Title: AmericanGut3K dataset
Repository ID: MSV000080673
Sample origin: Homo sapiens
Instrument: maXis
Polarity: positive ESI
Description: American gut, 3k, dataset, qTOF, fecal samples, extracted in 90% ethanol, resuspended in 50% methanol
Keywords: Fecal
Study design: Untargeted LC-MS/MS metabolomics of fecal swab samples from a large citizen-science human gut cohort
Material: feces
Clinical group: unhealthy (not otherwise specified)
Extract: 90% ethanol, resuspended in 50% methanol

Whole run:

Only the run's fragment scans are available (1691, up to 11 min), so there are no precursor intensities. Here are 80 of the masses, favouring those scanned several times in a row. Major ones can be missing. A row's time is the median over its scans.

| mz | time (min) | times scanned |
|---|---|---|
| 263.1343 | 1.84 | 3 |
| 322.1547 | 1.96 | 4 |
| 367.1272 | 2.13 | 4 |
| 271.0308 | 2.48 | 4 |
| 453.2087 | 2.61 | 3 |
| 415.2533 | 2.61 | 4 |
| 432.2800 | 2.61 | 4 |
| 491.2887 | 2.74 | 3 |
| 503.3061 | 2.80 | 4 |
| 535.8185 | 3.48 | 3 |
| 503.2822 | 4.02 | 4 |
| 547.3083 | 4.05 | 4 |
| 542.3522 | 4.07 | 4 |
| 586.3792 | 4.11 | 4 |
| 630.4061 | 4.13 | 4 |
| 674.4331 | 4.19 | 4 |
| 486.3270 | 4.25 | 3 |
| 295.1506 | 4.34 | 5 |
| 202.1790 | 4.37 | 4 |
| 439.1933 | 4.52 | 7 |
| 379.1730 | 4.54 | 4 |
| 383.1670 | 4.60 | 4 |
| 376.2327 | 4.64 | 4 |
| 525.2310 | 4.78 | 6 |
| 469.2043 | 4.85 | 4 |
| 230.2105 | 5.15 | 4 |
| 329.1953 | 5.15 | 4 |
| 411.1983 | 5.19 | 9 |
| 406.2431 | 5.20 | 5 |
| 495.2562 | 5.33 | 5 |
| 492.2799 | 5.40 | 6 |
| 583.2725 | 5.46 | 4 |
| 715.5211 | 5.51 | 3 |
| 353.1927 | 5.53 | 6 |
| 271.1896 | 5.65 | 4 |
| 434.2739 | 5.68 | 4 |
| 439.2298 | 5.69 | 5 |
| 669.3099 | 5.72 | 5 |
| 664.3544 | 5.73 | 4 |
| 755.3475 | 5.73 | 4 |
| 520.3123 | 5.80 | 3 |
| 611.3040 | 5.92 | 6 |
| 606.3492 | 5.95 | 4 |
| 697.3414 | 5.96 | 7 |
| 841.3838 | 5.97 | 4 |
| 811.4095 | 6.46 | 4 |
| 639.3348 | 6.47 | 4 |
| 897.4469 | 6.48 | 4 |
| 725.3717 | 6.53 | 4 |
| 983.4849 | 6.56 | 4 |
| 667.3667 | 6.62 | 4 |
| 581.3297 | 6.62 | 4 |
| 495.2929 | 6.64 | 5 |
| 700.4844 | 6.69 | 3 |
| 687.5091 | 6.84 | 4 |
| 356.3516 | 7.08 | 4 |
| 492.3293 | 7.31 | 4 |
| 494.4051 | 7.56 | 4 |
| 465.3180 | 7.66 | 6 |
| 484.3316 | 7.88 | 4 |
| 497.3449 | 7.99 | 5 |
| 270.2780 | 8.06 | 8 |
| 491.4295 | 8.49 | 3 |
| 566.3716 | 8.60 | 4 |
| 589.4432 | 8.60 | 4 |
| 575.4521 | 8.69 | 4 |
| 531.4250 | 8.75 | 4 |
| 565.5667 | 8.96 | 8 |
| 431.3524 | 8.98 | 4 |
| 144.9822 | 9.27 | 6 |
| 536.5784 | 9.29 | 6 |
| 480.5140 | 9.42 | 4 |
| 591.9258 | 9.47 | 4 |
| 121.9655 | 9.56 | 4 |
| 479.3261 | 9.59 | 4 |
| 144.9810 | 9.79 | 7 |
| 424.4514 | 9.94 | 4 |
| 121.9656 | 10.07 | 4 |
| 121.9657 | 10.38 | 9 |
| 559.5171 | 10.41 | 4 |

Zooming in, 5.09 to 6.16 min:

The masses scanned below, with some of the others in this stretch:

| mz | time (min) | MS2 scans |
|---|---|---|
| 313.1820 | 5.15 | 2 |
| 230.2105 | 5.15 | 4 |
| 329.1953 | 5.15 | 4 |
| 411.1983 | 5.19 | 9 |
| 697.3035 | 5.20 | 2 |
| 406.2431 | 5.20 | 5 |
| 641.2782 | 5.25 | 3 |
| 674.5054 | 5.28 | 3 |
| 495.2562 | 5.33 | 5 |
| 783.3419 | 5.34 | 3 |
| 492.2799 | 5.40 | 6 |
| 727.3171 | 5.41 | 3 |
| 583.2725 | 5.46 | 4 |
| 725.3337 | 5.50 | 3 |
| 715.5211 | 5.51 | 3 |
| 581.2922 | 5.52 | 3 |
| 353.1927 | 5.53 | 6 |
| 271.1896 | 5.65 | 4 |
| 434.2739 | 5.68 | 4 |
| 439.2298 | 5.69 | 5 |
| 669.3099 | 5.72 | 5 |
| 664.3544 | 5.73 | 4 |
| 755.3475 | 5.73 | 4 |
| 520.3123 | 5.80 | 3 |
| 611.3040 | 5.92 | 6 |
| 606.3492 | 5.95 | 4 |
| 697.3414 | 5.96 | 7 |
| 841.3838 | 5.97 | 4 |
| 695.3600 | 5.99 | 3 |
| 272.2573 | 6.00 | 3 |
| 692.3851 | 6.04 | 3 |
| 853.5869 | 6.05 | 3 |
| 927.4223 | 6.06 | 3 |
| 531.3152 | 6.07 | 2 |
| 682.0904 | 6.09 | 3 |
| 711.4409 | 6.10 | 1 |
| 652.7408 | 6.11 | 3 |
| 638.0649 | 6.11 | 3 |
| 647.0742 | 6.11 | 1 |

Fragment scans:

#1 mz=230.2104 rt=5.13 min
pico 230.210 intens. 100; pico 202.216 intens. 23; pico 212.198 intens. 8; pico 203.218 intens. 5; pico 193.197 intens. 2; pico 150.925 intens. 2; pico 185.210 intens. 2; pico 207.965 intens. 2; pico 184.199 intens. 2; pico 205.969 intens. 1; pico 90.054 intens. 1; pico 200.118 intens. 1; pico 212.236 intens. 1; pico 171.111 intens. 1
Ion C13H28NO2+, likely [M+H]+ of C13H27NO2; structure open. A better scan would help confirm this. Estimated probability 0.73.
Annotated peaks:
  m/z 230.210 C13H28NO2+ (precursor)
  m/z 202.216 C12H28NO+ loss of CO
  m/z 90.054 C3H8NO2+
Chance of each structure for C13H27NO2 [M+H]+:
  12-(methylamino)dodecanoic acid, CNCCCCCCCCCCCC(=O)O: 0.07
  11-(ethylamino)undecanoic acid, CCNCCCCCCCCCCC(=O)O: 0.03
  other: 0.90

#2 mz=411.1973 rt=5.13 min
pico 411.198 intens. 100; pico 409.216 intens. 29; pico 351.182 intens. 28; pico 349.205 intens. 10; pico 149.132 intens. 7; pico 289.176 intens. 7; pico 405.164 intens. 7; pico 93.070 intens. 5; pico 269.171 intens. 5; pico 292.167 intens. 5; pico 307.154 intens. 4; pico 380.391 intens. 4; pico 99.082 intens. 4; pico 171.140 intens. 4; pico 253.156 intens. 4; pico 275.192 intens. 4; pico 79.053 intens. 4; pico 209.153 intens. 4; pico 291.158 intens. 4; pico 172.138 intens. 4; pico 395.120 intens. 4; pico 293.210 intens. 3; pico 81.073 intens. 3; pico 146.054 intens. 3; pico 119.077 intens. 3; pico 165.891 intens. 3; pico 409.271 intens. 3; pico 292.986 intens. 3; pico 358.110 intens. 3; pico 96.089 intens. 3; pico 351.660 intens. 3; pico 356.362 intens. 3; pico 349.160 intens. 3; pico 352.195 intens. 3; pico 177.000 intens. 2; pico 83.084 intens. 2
Composition C19H32NaO8+; not identified further. A better scan would help confirm this.

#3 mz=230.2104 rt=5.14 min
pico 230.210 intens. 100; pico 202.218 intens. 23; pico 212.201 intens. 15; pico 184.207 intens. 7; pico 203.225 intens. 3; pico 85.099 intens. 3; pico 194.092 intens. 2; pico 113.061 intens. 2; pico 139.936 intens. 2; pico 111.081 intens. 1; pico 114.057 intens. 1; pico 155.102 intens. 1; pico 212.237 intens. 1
Composition C13H28NO2+; not identified further. A better scan would help confirm this.

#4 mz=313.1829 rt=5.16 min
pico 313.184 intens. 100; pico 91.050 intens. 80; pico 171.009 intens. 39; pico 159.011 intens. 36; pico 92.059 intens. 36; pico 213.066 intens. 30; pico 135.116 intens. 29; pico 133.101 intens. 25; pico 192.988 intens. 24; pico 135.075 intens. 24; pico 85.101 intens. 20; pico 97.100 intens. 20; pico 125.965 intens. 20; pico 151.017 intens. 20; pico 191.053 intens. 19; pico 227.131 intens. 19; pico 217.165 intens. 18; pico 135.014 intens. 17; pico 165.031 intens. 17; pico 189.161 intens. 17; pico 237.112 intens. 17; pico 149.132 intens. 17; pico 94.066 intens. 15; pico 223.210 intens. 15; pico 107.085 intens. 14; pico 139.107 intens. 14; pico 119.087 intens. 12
Tentative composition C17H29O3S+. A better scan would help confirm this. Some main peaks are unassigned, so the spectrum may be mixed.

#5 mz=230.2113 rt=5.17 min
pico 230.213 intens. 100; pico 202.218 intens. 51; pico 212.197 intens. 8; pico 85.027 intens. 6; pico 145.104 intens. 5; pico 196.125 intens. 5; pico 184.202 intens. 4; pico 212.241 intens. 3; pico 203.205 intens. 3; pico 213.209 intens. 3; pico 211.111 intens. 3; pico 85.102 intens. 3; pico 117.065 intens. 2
Composition C13H28NO2+; not identified further. A better scan would help confirm this.

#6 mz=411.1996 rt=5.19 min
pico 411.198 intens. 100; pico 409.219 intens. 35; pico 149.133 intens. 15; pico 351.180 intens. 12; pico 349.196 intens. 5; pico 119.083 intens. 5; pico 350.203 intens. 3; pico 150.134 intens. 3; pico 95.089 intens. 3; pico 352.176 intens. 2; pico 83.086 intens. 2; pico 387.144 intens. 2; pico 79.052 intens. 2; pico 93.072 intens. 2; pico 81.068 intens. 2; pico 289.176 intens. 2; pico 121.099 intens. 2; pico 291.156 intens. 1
Ion C19H32NaO8+, likely [M+Na]+ of C19H32O8; structure open. Estimated probability 0.87.
Annotated peaks:
  m/z 411.198 C19H32NaO8+ (precursor)
  m/z 351.180 C19H27O6+
  m/z 349.196 C18H30NaO5+ loss of CH2O3
  m/z 291.156 C15H24NaO4+
  m/z 289.176 C16H26NaO3+
  m/z 149.133 C11H17+
  m/z 83.086 C6H11+

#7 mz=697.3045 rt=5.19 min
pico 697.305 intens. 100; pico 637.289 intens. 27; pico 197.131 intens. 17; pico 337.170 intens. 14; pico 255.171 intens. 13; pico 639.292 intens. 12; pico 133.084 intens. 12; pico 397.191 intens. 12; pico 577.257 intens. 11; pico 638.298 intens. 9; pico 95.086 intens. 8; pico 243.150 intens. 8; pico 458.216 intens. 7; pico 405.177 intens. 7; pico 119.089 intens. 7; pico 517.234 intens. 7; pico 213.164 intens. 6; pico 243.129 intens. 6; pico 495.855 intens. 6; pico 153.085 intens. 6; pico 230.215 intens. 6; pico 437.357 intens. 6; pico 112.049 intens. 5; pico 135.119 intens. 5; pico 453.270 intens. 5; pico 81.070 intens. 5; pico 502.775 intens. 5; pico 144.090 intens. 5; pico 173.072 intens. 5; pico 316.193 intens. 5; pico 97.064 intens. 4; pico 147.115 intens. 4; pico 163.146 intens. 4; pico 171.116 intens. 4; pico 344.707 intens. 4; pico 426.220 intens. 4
Tentative composition C32H50NaO15+. A better scan would help confirm this.

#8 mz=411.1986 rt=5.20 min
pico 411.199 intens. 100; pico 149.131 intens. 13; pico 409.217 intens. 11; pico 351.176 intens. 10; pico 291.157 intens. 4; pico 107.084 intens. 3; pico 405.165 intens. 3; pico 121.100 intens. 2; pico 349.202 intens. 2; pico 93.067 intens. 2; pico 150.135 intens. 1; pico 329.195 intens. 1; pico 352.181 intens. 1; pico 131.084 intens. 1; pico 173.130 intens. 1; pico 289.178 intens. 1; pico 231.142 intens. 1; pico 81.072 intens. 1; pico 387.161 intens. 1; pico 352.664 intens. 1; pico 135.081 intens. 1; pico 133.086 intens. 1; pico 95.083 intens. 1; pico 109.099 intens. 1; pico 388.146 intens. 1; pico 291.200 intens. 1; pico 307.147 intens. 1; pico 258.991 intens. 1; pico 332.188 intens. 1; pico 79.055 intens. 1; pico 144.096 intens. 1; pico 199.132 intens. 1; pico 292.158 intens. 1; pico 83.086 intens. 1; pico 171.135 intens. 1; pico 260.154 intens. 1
Composition C19H32NaO8+; not identified further. A better scan would help confirm this.

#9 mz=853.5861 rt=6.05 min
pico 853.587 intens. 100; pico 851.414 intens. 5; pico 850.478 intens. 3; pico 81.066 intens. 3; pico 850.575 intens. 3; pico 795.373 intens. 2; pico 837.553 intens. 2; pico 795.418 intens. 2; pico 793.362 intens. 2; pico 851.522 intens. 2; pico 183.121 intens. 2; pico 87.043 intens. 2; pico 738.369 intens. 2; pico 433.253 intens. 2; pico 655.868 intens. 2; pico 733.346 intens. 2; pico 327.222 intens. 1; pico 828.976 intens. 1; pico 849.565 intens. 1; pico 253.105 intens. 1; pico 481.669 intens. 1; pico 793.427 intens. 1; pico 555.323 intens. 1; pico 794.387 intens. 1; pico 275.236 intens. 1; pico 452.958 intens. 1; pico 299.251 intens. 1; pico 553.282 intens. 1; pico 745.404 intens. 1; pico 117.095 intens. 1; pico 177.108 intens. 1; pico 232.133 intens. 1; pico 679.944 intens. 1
Composition C42H86NaO15+; not identified further. Another ion of the same compound would help confirm this.

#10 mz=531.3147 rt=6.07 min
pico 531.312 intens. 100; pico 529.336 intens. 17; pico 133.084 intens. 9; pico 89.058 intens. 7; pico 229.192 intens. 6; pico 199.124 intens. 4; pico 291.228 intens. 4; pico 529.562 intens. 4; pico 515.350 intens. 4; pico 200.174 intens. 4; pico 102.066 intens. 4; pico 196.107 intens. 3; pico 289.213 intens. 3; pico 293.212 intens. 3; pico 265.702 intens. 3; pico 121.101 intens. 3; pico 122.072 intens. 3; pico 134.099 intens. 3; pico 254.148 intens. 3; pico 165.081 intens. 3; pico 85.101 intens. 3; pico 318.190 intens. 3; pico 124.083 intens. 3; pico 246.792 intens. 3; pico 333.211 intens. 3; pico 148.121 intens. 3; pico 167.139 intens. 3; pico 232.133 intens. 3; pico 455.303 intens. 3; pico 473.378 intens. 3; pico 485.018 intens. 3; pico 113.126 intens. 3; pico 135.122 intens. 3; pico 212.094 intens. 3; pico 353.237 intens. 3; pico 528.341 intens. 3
Fragments with one fitting formula: 121.101 C9H13+, 85.101 C6H13+.

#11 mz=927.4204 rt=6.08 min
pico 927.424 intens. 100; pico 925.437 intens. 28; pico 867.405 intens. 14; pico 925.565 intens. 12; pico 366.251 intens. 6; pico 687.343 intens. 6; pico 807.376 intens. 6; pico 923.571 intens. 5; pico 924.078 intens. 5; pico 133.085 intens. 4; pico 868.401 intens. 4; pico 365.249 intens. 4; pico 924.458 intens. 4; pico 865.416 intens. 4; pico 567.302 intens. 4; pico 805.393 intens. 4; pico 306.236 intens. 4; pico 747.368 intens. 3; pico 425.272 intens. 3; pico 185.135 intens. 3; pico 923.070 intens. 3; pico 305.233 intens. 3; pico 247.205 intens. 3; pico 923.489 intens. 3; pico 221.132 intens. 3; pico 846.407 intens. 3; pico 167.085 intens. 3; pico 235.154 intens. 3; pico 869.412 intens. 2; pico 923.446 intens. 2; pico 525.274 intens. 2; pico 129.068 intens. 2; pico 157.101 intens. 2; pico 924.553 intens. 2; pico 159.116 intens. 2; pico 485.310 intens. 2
Fragments with one fitting formula: 159.116 C12H15+, 157.101 C12H13+.

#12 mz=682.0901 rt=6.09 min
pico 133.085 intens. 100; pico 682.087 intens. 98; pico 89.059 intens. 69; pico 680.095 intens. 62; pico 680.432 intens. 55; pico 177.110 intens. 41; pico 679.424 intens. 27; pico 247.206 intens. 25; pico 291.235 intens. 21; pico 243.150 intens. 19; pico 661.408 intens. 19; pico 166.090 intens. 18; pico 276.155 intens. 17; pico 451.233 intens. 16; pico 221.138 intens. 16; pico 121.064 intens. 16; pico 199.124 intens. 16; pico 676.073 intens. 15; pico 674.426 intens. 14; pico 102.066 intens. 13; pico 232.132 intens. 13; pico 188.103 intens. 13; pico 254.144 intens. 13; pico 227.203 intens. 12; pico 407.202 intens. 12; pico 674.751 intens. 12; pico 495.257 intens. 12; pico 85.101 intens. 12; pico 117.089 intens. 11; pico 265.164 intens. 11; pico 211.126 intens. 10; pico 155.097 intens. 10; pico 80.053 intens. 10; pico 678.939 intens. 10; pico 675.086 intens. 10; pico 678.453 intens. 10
Fragments with one fitting formula: 89.059 C4H9O2+, 85.101 C6H13+.

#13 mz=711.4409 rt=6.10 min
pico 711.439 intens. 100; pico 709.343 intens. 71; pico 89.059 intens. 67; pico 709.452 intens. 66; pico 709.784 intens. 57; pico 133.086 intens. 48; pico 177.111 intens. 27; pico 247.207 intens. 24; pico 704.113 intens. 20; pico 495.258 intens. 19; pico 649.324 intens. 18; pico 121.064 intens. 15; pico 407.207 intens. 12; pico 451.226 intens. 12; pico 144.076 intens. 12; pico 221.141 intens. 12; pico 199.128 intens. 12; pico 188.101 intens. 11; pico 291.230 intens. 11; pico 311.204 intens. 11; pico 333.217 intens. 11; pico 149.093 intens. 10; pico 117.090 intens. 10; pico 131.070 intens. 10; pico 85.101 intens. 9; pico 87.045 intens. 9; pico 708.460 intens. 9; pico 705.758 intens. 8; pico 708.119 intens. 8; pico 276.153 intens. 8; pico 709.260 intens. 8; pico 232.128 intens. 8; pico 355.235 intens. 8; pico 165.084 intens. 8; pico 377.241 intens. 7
Fragments with one fitting formula: 133.086 C6H13O3+, 131.070 C6H11O3+, 89.059 C4H9O2+, 87.045 C4H7O2+, 85.101 C6H13+.

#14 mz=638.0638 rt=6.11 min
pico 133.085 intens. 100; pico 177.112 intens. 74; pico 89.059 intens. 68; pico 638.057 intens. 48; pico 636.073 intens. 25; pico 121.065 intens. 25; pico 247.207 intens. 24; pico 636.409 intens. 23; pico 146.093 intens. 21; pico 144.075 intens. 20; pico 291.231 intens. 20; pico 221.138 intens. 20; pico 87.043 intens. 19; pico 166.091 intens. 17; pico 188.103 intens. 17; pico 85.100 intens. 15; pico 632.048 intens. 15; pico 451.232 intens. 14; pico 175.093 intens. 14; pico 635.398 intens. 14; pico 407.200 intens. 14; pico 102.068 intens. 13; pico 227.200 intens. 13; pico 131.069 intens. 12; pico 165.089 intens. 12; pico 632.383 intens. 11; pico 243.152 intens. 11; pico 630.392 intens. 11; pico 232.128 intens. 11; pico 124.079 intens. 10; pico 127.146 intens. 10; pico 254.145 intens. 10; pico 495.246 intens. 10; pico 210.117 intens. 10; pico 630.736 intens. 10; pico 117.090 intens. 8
Fragments with one fitting formula: 89.059 C4H9O2+, 87.043 C4H7O2+, 85.100 C6H13+.

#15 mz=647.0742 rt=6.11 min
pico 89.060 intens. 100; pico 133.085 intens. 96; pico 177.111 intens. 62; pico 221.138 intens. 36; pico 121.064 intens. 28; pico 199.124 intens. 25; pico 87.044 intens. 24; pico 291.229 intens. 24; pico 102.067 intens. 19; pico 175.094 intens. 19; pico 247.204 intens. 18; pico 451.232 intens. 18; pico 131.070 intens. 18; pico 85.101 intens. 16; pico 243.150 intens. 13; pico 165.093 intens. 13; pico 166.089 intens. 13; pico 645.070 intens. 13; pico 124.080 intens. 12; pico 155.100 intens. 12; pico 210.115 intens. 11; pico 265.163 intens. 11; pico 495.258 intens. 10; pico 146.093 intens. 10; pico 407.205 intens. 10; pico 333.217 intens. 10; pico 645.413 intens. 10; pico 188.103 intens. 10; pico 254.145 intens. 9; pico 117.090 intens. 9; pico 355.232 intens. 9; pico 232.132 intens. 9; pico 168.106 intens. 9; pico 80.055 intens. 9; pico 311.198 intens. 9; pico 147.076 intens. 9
Fragments with one fitting formula: 147.076 C5H11N2O3+, 89.060 C4H9O2+, 87.044 C4H7O2+, 85.101 C6H13+.

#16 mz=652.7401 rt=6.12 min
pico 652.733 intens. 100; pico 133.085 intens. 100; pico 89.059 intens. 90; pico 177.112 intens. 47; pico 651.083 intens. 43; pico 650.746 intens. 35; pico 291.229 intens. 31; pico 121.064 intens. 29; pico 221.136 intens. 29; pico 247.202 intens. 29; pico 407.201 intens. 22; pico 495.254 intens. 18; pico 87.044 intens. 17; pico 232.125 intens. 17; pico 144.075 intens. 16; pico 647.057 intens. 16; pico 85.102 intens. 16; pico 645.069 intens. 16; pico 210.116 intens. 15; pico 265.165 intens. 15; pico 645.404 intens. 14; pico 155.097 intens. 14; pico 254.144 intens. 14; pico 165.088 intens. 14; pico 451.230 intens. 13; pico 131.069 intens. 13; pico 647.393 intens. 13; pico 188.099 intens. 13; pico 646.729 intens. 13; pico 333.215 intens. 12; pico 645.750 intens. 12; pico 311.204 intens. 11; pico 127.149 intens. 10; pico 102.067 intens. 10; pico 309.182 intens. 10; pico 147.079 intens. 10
Fragments with one fitting formula: 127.149 C9H19+, 89.059 C4H9O2+, 87.044 C4H7O2+, 85.102 C6H13+.

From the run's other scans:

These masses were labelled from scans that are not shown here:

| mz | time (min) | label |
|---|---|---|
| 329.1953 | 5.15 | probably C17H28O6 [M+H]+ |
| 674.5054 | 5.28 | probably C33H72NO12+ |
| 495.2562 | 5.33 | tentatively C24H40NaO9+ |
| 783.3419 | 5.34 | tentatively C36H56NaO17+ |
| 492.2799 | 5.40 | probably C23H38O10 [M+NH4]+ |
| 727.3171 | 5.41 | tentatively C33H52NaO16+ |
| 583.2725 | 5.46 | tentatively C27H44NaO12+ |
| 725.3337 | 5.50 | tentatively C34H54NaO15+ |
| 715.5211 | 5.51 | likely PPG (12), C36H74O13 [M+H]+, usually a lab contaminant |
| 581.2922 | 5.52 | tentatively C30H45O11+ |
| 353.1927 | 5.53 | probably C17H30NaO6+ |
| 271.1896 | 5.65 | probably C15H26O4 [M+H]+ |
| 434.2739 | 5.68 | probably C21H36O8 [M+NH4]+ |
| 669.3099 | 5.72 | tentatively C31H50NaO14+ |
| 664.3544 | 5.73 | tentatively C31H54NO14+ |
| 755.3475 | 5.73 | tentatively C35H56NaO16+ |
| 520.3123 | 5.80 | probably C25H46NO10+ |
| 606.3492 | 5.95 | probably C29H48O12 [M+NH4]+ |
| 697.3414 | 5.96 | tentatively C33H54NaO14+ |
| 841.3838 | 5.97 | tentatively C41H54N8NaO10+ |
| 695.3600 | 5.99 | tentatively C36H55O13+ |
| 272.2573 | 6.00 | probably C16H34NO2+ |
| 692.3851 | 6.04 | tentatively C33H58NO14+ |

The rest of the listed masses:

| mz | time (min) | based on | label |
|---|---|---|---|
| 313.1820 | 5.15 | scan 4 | tentatively C17H29O3S+ (the spectrum may be mixed) |
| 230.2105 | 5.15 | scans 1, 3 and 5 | probably C13H27NO2 [M+H]+ |
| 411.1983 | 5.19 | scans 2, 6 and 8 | probably C19H32O8 [M+Na]+ |
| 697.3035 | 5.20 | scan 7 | tentatively C32H50NaO15+ |
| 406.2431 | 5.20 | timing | probably [M+NH4]+ of the molecule that gives 411.1983 (C19H32O8) |
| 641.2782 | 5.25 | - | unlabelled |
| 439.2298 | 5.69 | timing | probably [M+Na]+ of the molecule that gives 434.2739 (C21H36O8) |
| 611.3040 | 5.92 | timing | probably [M+Na]+ of the molecule that gives 606.3492 (C29H48O12) |
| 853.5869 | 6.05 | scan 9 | probably C42H86NaO15+ |
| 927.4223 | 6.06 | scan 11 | unlabelled |
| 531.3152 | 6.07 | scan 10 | unlabelled |
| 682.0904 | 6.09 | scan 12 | unlabelled |
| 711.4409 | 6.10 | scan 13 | unlabelled |
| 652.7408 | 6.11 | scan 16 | unlabelled |
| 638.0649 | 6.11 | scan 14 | unlabelled |
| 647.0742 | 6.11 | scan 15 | unlabelled |

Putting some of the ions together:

- At 5.19 min, 2 masses probably come from one molecule, C19H32O8: 411.1983 [M+Na]+ and 406.2431 [M+NH4]+.
- At 5.68 min, 2 masses probably come from one molecule, C21H36O8: 434.2739 [M+NH4]+ and 439.2298 [M+Na]+.
- At 5.95 min, 2 masses probably come from one molecule, C29H48O12: 606.3492 [M+NH4]+ and 611.3040 [M+Na]+.